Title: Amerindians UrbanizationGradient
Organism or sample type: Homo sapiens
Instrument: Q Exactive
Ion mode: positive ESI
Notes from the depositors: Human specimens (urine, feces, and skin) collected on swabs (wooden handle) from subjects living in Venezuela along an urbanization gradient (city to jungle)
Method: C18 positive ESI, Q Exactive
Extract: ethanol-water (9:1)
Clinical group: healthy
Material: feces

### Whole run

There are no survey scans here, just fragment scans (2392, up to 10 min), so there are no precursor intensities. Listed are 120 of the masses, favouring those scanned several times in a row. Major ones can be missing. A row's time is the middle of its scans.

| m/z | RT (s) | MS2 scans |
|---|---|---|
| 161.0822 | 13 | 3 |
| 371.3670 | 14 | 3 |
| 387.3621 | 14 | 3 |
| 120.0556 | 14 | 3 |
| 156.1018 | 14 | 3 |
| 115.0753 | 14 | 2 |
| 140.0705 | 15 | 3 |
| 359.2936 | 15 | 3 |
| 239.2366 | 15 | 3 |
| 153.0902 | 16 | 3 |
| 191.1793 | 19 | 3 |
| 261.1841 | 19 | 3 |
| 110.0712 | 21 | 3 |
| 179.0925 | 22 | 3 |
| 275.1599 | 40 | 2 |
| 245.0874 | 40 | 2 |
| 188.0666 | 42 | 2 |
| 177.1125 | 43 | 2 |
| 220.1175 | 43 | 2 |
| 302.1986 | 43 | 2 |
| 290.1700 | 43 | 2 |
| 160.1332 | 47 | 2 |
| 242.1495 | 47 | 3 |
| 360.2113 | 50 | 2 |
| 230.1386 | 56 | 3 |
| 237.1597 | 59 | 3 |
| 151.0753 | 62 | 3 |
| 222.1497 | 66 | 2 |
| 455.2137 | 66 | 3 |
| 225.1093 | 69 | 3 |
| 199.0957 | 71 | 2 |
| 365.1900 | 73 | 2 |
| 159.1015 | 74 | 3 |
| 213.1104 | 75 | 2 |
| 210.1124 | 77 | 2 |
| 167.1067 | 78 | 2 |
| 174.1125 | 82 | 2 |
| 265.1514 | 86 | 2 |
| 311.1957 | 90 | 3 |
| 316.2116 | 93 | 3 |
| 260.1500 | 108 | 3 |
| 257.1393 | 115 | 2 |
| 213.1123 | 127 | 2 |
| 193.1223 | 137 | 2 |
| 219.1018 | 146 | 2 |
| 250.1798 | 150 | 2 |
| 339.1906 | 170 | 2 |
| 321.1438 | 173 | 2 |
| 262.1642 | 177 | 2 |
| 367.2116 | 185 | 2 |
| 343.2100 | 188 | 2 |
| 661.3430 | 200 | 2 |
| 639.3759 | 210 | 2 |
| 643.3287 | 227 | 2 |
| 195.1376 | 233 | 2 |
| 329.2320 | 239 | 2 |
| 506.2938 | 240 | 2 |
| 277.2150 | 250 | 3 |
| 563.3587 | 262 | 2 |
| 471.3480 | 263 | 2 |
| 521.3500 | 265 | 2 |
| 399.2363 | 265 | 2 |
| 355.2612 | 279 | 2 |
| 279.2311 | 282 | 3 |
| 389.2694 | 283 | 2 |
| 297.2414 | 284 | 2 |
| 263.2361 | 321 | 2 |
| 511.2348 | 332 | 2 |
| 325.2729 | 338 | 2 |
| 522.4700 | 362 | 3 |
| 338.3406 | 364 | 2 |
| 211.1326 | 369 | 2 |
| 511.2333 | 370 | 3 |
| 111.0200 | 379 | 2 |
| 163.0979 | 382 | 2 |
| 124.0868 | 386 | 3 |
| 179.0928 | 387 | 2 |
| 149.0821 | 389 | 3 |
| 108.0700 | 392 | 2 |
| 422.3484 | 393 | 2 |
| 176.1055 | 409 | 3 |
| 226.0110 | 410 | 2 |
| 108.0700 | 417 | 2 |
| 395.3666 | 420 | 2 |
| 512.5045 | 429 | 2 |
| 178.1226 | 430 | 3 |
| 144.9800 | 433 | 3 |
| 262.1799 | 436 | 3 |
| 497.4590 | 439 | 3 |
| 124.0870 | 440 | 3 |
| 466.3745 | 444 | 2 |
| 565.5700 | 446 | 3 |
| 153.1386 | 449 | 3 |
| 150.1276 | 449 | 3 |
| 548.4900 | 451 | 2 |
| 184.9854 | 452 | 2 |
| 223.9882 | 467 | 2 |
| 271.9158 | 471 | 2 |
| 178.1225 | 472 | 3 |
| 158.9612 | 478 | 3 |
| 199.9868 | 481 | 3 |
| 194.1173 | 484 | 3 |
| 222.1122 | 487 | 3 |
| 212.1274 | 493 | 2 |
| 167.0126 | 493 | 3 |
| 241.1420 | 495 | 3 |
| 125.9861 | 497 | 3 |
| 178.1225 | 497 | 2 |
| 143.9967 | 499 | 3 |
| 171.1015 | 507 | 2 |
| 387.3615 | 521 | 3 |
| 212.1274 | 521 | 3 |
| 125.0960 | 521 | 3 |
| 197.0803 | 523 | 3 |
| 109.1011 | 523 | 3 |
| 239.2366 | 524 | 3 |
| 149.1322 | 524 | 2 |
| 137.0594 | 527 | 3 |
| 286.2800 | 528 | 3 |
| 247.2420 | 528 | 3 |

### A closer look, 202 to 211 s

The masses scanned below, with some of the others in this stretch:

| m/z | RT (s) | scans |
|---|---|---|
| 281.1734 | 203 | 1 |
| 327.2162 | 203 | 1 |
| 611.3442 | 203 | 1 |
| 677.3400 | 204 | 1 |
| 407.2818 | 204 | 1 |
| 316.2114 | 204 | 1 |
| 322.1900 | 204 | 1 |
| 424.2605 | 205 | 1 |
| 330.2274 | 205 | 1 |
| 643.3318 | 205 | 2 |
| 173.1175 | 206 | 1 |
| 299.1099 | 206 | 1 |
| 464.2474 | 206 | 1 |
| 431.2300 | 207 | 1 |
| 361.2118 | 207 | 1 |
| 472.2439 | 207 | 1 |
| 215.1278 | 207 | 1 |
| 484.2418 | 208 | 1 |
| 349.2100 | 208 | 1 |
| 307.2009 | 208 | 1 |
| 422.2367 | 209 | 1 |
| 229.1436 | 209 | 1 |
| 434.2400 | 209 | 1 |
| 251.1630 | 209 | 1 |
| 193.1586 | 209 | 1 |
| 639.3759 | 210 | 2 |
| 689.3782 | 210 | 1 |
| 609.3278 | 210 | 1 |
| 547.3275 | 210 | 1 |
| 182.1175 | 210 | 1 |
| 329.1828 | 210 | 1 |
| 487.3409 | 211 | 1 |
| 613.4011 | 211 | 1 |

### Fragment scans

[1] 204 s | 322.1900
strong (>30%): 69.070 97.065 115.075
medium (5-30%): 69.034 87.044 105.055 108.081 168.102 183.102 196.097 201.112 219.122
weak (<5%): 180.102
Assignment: Fragments with one fitting formula: 108.081 C7H10N+, 105.055 C4H9O3+, 87.044 C4H7O2+, 69.070 C5H9+. No formula scored well. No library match.

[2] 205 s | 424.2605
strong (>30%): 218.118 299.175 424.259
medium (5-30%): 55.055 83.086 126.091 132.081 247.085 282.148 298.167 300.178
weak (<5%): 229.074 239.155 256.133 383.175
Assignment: Ion formula probably C25H34N3O3+. Estimated probability 0.51.
Assigned peaks:
  55.055 = C4H7+
  83.086 = C6H11+
  126.091 = C7H12NO+
  132.081 = C9H10N+
  218.118 = C13H16NO2+
  229.074 = C16H9N2+
  239.155 = C16H19N2+
  256.133 = C16H18NO2+
  282.148 = C18H20NO2+
  299.175 = C18H23N2O2+
  424.259 = C25H34N3O3+ (precursor)

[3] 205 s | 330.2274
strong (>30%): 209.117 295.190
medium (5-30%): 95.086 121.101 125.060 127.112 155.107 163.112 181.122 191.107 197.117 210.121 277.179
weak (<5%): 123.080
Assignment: C17H32NO5+; most likely C17H28O5 as [M+NH4]+. No structure assigned. Much of the strong signal is not assigned to this ion.

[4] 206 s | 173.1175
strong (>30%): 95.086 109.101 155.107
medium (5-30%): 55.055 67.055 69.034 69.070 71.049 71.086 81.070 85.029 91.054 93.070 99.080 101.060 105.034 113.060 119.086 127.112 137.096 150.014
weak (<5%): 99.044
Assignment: C9H17O3+; most likely C9H16O3 as [M+H]+. No structure assigned. Estimated probability 0.84.
Assigned peaks:
  55.055 = C4H7+
  67.055 = C5H7+
  69.034 = C4H5O+
  69.070 = C5H9+
  71.049 = C4H7O+
  71.086 = C5H11+
  81.070 = C6H9+
  85.029 = C4H5O2+
  91.054 = C7H7+
  93.070 = C7H9+
  95.086 = C7H11+
  99.044 = C5H7O2+
  99.080 = C6H11O+
  101.060 = C5H9O2+
  109.101 = C8H13+
  113.060 = C6H9O2+
  119.086 = C9H11+
  127.112 = C8H15O+
  137.096 = C9H13O+
  155.107 = C9H15O2+

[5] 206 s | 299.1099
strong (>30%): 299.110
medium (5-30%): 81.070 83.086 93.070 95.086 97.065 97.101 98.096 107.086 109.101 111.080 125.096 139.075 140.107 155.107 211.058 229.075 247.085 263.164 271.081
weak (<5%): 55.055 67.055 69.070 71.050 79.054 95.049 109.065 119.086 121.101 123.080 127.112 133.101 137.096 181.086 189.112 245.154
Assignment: [M+Na]+ of C12H20O7, probably Triethyl citrate, CCOC(=O)CC(O)(CC(=O)OCC)C(=O)OCC. Estimated probability 0.76.
Assigned peaks:
  55.055 = C4H7+
  67.055 = C5H7+
  69.070 = C5H9+
  71.050 = C4H7O+
  79.054 = C6H7+
  81.070 = C6H9+
  83.086 = C6H11+
  93.070 = C7H9+
  95.049 = C6H7O+
  95.086 = C7H11+
  97.065 = C6H9O+
  97.101 = C7H13+
  107.086 = C8H11+
  109.065 = C7H9O+
  109.101 = C8H13+
  111.080 = C7H11O+
  119.086 = C9H11+
  123.080 = C8H11O+
  127.112 = C8H15O+
  133.101 = C10H13+
  137.096 = C9H13O+
  139.075 = C8H11O2+
  155.107 = C9H15O2+
  181.086 = C10H13O3+
  189.112 = C9H17O4+
  211.058 = C8H12NaO5+
  299.110 = C12H20NaO7+ (precursor)
Ranked candidates for C12H20O7 [M+Na]+:
  76% Triethyl citrate, CCOC(=O)CC(O)(CC(=O)OCC)C(=O)OCC
  24% something else

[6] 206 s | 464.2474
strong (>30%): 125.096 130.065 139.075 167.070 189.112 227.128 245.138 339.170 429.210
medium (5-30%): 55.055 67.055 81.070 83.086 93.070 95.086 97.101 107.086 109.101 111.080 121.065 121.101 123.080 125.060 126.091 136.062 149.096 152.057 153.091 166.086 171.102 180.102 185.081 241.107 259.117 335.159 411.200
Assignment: Composition C21H38NO10+; not identified further. Estimated probability 0.99.
Assigned peaks:
  55.055 = C4H7+
  67.055 = C5H7+
  81.070 = C6H9+
  83.086 = C6H11+
  93.070 = C7H9+
  95.086 = C7H11+
  97.101 = C7H13+
  107.086 = C8H11+
  109.101 = C8H13+
  111.080 = C7H11O+
  121.065 = C8H9O+
  123.080 = C8H11O+
  125.060 = C7H9O2+
  139.075 = C8H11O2+
  149.096 = C10H13O+
  153.091 = C9H13O2+
  166.086 = C9H12NO2+
  167.070 = C9H11O3+
  171.102 = C9H15O3+
  180.102 = C10H14NO2+
  185.081 = C9H13O4+
  189.112 = C9H17O4+
  227.128 = C12H19O4+
  241.107 = C12H17O5+
  245.138 = C12H21O5+
  259.117 = C12H19O6+
  411.200 = C21H31O8+
  429.210 = C21H33O9+

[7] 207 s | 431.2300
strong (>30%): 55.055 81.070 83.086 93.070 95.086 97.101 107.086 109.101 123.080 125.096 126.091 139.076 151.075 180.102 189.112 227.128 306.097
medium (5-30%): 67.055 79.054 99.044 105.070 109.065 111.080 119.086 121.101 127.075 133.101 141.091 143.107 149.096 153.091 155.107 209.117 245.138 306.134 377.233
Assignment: Ion formula probably C21H35O9+.
Assigned peaks:
  55.055 = C4H7+
  67.055 = C5H7+
  79.054 = C6H7+
  81.070 = C6H9+
  83.086 = C6H11+
  93.070 = C7H9+
  95.086 = C7H11+
  97.101 = C7H13+
  99.044 = C5H7O2+
  105.070 = C8H9+
  107.086 = C8H11+
  109.065 = C7H9O+
  109.101 = C8H13+
  111.080 = C7H11O+
  119.086 = C9H11+
  123.080 = C8H11O+
  127.075 = C7H11O2+
  133.101 = C10H13+
  139.076 = C8H11O2+
  141.091 = C8H13O2+
  143.107 = C8H15O2+
  149.096 = C10H13O+
  151.075 = C9H11O2+
  153.091 = C9H13O2+
  155.107 = C9H15O2+
  189.112 = C9H17O4+
  209.117 = C12H17O3+
  227.128 = C12H19O4+
  245.138 = C12H21O5+
  306.097 = C12H18O9+•

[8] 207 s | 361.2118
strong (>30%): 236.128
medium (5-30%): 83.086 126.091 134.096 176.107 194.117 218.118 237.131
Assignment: C20H29N2O4+; most likely C20H28N2O4 as [M+H]+. No structure assigned. A better scan would help confirm this. Estimated probability 0.90.
Assigned peaks:
  83.086 = C6H11+
  126.091 = C7H12NO+
  134.096 = C9H12N+
  176.107 = C11H14NO+
  194.117 = C11H16NO2+
  218.118 = C13H16NO2+
  236.128 = C13H18NO3+
Ranked candidates for C20H28N2O4 [M+H]+:
  11% O=C(O)CCCCCCCCC(=O)NCCc1c[nH]c2ccc(O)cc12 (in silico)
  3% CC(=O)CCCCCC(O)CC(=O)NCCc1c[nH]c2ccc(O)cc12 (in silico)
  86% something else

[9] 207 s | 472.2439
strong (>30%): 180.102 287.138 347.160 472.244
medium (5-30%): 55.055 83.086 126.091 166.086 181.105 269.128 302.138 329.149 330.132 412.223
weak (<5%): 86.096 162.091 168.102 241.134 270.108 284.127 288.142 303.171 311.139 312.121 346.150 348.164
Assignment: Ion formula probably C25H34N3O6+. Estimated probability 0.59.
Assigned peaks:
  55.055 = C4H7+
  83.086 = C6H11+
  86.096 = C5H12N+
  126.091 = C7H12NO+
  162.091 = C10H12NO+
  166.086 = C9H12NO2+
  168.102 = C9H14NO2+
  180.102 = C10H14NO2+
  241.134 = C15H17N2O+
  269.128 = C16H17N2O2+
  270.108 = C11H16N3O5+
  284.127 = C17H18NO3+
  287.138 = C16H19N2O3+
  302.138 = C17H20NO4+
  303.171 = C17H23N2O3+
  311.139 = C18H19N2O3+
  329.149 = C18H21N2O4+
  330.132 = C18H20NO5+
  347.160 = C18H23N2O5+
  412.223 = C23H30N3O4+
  472.244 = C25H34N3O6+ (precursor)

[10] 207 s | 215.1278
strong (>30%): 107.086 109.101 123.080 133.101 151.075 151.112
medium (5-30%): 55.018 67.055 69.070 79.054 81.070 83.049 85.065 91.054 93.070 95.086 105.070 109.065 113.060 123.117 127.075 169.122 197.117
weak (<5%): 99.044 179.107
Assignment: C11H19O4+; most likely C11H18O4 as [M+H]+. No structure assigned. Estimated probability 0.87.
Assigned peaks:
  55.018 = C3H3O+
  67.055 = C5H7+
  69.070 = C5H9+
  79.054 = C6H7+
  81.070 = C6H9+
  83.049 = C5H7O+
  85.065 = C5H9O+
  91.054 = C7H7+
  93.070 = C7H9+
  95.086 = C7H11+
  99.044 = C5H7O2+
  105.070 = C8H9+
  107.086 = C8H11+
  109.065 = C7H9O+
  109.101 = C8H13+
  113.060 = C6H9O2+
  123.080 = C8H11O+
  123.117 = C9H15+
  127.075 = C7H11O2+
  133.101 = C10H13+
  151.075 = C9H11O2+
  151.112 = C10H15O+
  169.122 = C10H17O2+
  179.107 = C11H15O2+
  197.117 = C11H17O3+

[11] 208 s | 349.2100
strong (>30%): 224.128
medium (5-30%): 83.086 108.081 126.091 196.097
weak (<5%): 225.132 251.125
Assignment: Ion formula probably C19H29N2O4+. A better scan would help confirm this. Estimated probability 0.58.
Assigned peaks:
  83.086 = C6H11+
  108.081 = C7H10N+
  126.091 = C7H12NO+
  196.097 = C10H14NO3+
  224.128 = C12H18NO3+

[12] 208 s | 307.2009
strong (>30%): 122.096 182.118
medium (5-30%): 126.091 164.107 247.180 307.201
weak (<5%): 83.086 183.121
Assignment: Ion formula probably C17H27N2O3+. Estimated probability 0.51.
Assigned peaks:
  83.086 = C6H11+
  122.096 = C8H12N+
  126.091 = C7H12NO+
  164.107 = C10H14NO+
  182.118 = C10H16NO2+
  247.180 = C15H23N2O+
  307.201 = C17H27N2O3+ (precursor)

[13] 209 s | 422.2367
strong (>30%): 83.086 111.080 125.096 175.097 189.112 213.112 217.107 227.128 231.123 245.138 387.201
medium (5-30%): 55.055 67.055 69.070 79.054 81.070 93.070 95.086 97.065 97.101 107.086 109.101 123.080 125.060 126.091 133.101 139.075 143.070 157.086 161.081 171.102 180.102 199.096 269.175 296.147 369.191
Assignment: Ion formula probably C19H36NO9+.
Assigned peaks:
  55.055 = C4H7+
  67.055 = C5H7+
  69.070 = C5H9+
  79.054 = C6H7+
  81.070 = C6H9+
  83.086 = C6H11+
  93.070 = C7H9+
  95.086 = C7H11+
  97.065 = C6H9O+
  97.101 = C7H13+
  107.086 = C8H11+
  109.101 = C8H13+
  111.080 = C7H11O+
  123.080 = C8H11O+
  125.060 = C7H9O2+
  133.101 = C10H13+
  139.075 = C8H11O2+
  143.070 = C7H11O3+
  157.086 = C8H13O3+
  161.081 = C7H13O4+
  171.102 = C9H15O3+
  175.097 = C8H15O4+
  180.102 = C10H14NO2+
  189.112 = C9H17O4+
  199.096 = C10H15O4+
  213.112 = C11H17O4+
  217.107 = C10H17O5+
  227.128 = C12H19O4+
  231.123 = C11H19O5+
  245.138 = C12H21O5+
  269.175 = C15H25O4+
  369.191 = C19H29O7+
  387.201 = C19H31O8+

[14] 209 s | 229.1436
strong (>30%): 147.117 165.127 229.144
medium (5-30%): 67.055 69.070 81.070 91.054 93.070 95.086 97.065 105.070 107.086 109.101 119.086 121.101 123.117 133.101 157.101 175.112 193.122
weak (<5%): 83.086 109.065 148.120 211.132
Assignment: C12H20O4, seen as [M+H]+: FA 12:2;O2.
Assigned peaks:
  67.055 = C5H7+
  69.070 = C5H9+
  81.070 = C6H9+
  83.086 = C6H11+
  91.054 = C7H7+
  93.070 = C7H9+
  95.086 = C7H11+
  97.065 = C6H9O+
  105.070 = C8H9+
  107.086 = C8H11+
  109.065 = C7H9O+
  109.101 = C8H13+
  119.086 = C9H11+
  123.117 = C9H15+
  133.101 = C10H13+
  147.117 = C11H15+
  157.101 = C12H13+
  165.127 = C11H17O+
  175.112 = C12H15O+
  193.122 = C12H17O2+
  229.144 = C12H21O4+ (precursor)

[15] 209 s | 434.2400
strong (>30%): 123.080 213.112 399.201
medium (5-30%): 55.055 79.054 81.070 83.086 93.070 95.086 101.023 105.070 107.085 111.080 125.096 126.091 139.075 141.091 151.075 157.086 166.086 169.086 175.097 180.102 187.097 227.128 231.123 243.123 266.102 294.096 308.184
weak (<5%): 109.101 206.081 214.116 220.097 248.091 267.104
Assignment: C20H36NO9+; most likely C20H32O9 as [M+NH4]+. No structure assigned. Estimated probability 0.96.
Assigned peaks:
  55.055 = C4H7+
  79.054 = C6H7+
  81.070 = C6H9+
  83.086 = C6H11+
  93.070 = C7H9+
  95.086 = C7H11+
  101.023 = C4H5O3+
  105.070 = C8H9+
  107.085 = C8H11+
  109.101 = C8H13+
  111.080 = C7H11O+
  123.080 = C8H11O+
  139.075 = C8H11O2+
  141.091 = C8H13O2+
  151.075 = C9H11O2+
  157.086 = C8H13O3+
  166.086 = C9H12NO2+
  169.086 = C9H13O3+
  175.097 = C8H15O4+
  180.102 = C10H14NO2+
  187.097 = C9H15O4+
  206.081 = C11H12NO3+
  213.112 = C11H17O4+
  220.097 = C12H14NO3+
  227.128 = C12H19O4+
  231.123 = C11H19O5+
  243.123 = C12H19O5+
  308.184 = C17H26NO4+
  399.201 = C20H31O8+

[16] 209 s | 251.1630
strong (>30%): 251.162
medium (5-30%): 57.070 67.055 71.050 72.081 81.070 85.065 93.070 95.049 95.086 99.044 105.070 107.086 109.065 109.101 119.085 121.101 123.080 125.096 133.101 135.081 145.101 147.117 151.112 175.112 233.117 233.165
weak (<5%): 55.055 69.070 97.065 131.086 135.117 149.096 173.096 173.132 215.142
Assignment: C15H23O3+; most likely C15H22O3 as [M+H]+. No structure assigned. Estimated probability 0.91.
Assigned peaks:
  55.055 = C4H7+
  57.070 = C4H9+
  67.055 = C5H7+
  69.070 = C5H9+
  71.050 = C4H7O+
  81.070 = C6H9+
  85.065 = C5H9O+
  93.070 = C7H9+
  95.049 = C6H7O+
  95.086 = C7H11+
  97.065 = C6H9O+
  99.044 = C5H7O2+
  105.070 = C8H9+
  107.086 = C8H11+
  109.065 = C7H9O+
  109.101 = C8H13+
  119.085 = C9H11+
  123.080 = C8H11O+
  131.086 = C10H11+
  133.101 = C10H13+
  135.081 = C9H11O+
  135.117 = C10H15+
  145.101 = C11H13+
  147.117 = C11H15+
  149.096 = C10H13O+
  151.112 = C10H15O+
  173.096 = C12H13O+
  173.132 = C13H17+
  175.112 = C12H15O+
  215.142 = C15H19O+
  251.162 = C15H23O3+ (precursor)

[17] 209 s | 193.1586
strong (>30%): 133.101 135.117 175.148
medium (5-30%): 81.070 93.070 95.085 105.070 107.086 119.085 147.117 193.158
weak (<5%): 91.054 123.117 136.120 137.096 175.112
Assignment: C13H21O+; most likely C13H20O as [M+H]+. No structure assigned. Estimated probability 0.79.
Assigned peaks:
  81.070 = C6H9+
  91.054 = C7H7+
  93.070 = C7H9+
  95.085 = C7H11+
  105.070 = C8H9+
  107.086 = C8H11+
  119.085 = C9H11+
  123.117 = C9H15+
  133.101 = C10H13+
  135.117 = C10H15+
  137.096 = C9H13O+
  147.117 = C11H15+
  175.148 = C13H19+
  193.158 = C13H21O+ (precursor)
Ranked candidates for C13H20O [M+H]+:
  10% Ionone, CC(=O)C=CC1C(C)=CCCC1(C)C
  5% 1-(3-methyl-6-prop-1-en-2-ylcyclohex-2-en-1-yl)propan-2-one, C=C(C)C1CCC(C)=CC1CC(C)=O
  4% pseudoionone, CC(=O)C=CC=C(C)CCC=C(C)C
  81% something else

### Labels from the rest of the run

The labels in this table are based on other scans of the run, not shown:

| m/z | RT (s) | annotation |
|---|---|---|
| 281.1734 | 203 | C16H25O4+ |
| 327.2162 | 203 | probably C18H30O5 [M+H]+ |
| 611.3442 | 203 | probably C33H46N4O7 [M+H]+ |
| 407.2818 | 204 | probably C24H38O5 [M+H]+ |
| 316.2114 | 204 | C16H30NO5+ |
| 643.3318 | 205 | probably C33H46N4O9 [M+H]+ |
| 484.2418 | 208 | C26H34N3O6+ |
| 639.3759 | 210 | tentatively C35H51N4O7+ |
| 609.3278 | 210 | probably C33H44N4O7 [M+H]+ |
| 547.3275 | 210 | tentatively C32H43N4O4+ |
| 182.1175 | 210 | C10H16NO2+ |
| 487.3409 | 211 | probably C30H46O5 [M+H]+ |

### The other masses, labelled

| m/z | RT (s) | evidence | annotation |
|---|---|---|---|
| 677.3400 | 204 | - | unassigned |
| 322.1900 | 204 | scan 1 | unassigned |
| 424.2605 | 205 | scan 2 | tentatively C25H34N3O3+ |
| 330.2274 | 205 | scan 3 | probably C17H28O5 [M+NH4]+ (the spectrum may be mixed) |
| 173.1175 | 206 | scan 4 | probably C9H16O3 [M+H]+ |
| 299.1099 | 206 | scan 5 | likely Triethyl citrate, C12H20O7 [M+Na]+, usually a lab contaminant |
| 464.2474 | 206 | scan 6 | C21H38NO10+ |
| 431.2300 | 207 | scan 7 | tentatively C21H35O9+ |
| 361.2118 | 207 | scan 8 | probably C20H28N2O4 [M+H]+ |
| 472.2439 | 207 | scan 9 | tentatively C25H34N3O6+ |
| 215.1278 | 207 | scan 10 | probably C11H18O4 [M+H]+ |
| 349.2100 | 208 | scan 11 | tentatively C19H29N2O4+ |
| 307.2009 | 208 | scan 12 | tentatively C17H27N2O3+ |
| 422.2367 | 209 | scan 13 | tentatively C19H36NO9+ |
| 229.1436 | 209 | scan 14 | putatively FA 12:2;O2, C12H20O4 [M+H]+ |
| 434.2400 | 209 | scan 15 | probably C20H32O9 [M+NH4]+ |
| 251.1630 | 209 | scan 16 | probably C15H22O3 [M+H]+ |
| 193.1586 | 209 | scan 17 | probably C13H20O [M+H]+ |
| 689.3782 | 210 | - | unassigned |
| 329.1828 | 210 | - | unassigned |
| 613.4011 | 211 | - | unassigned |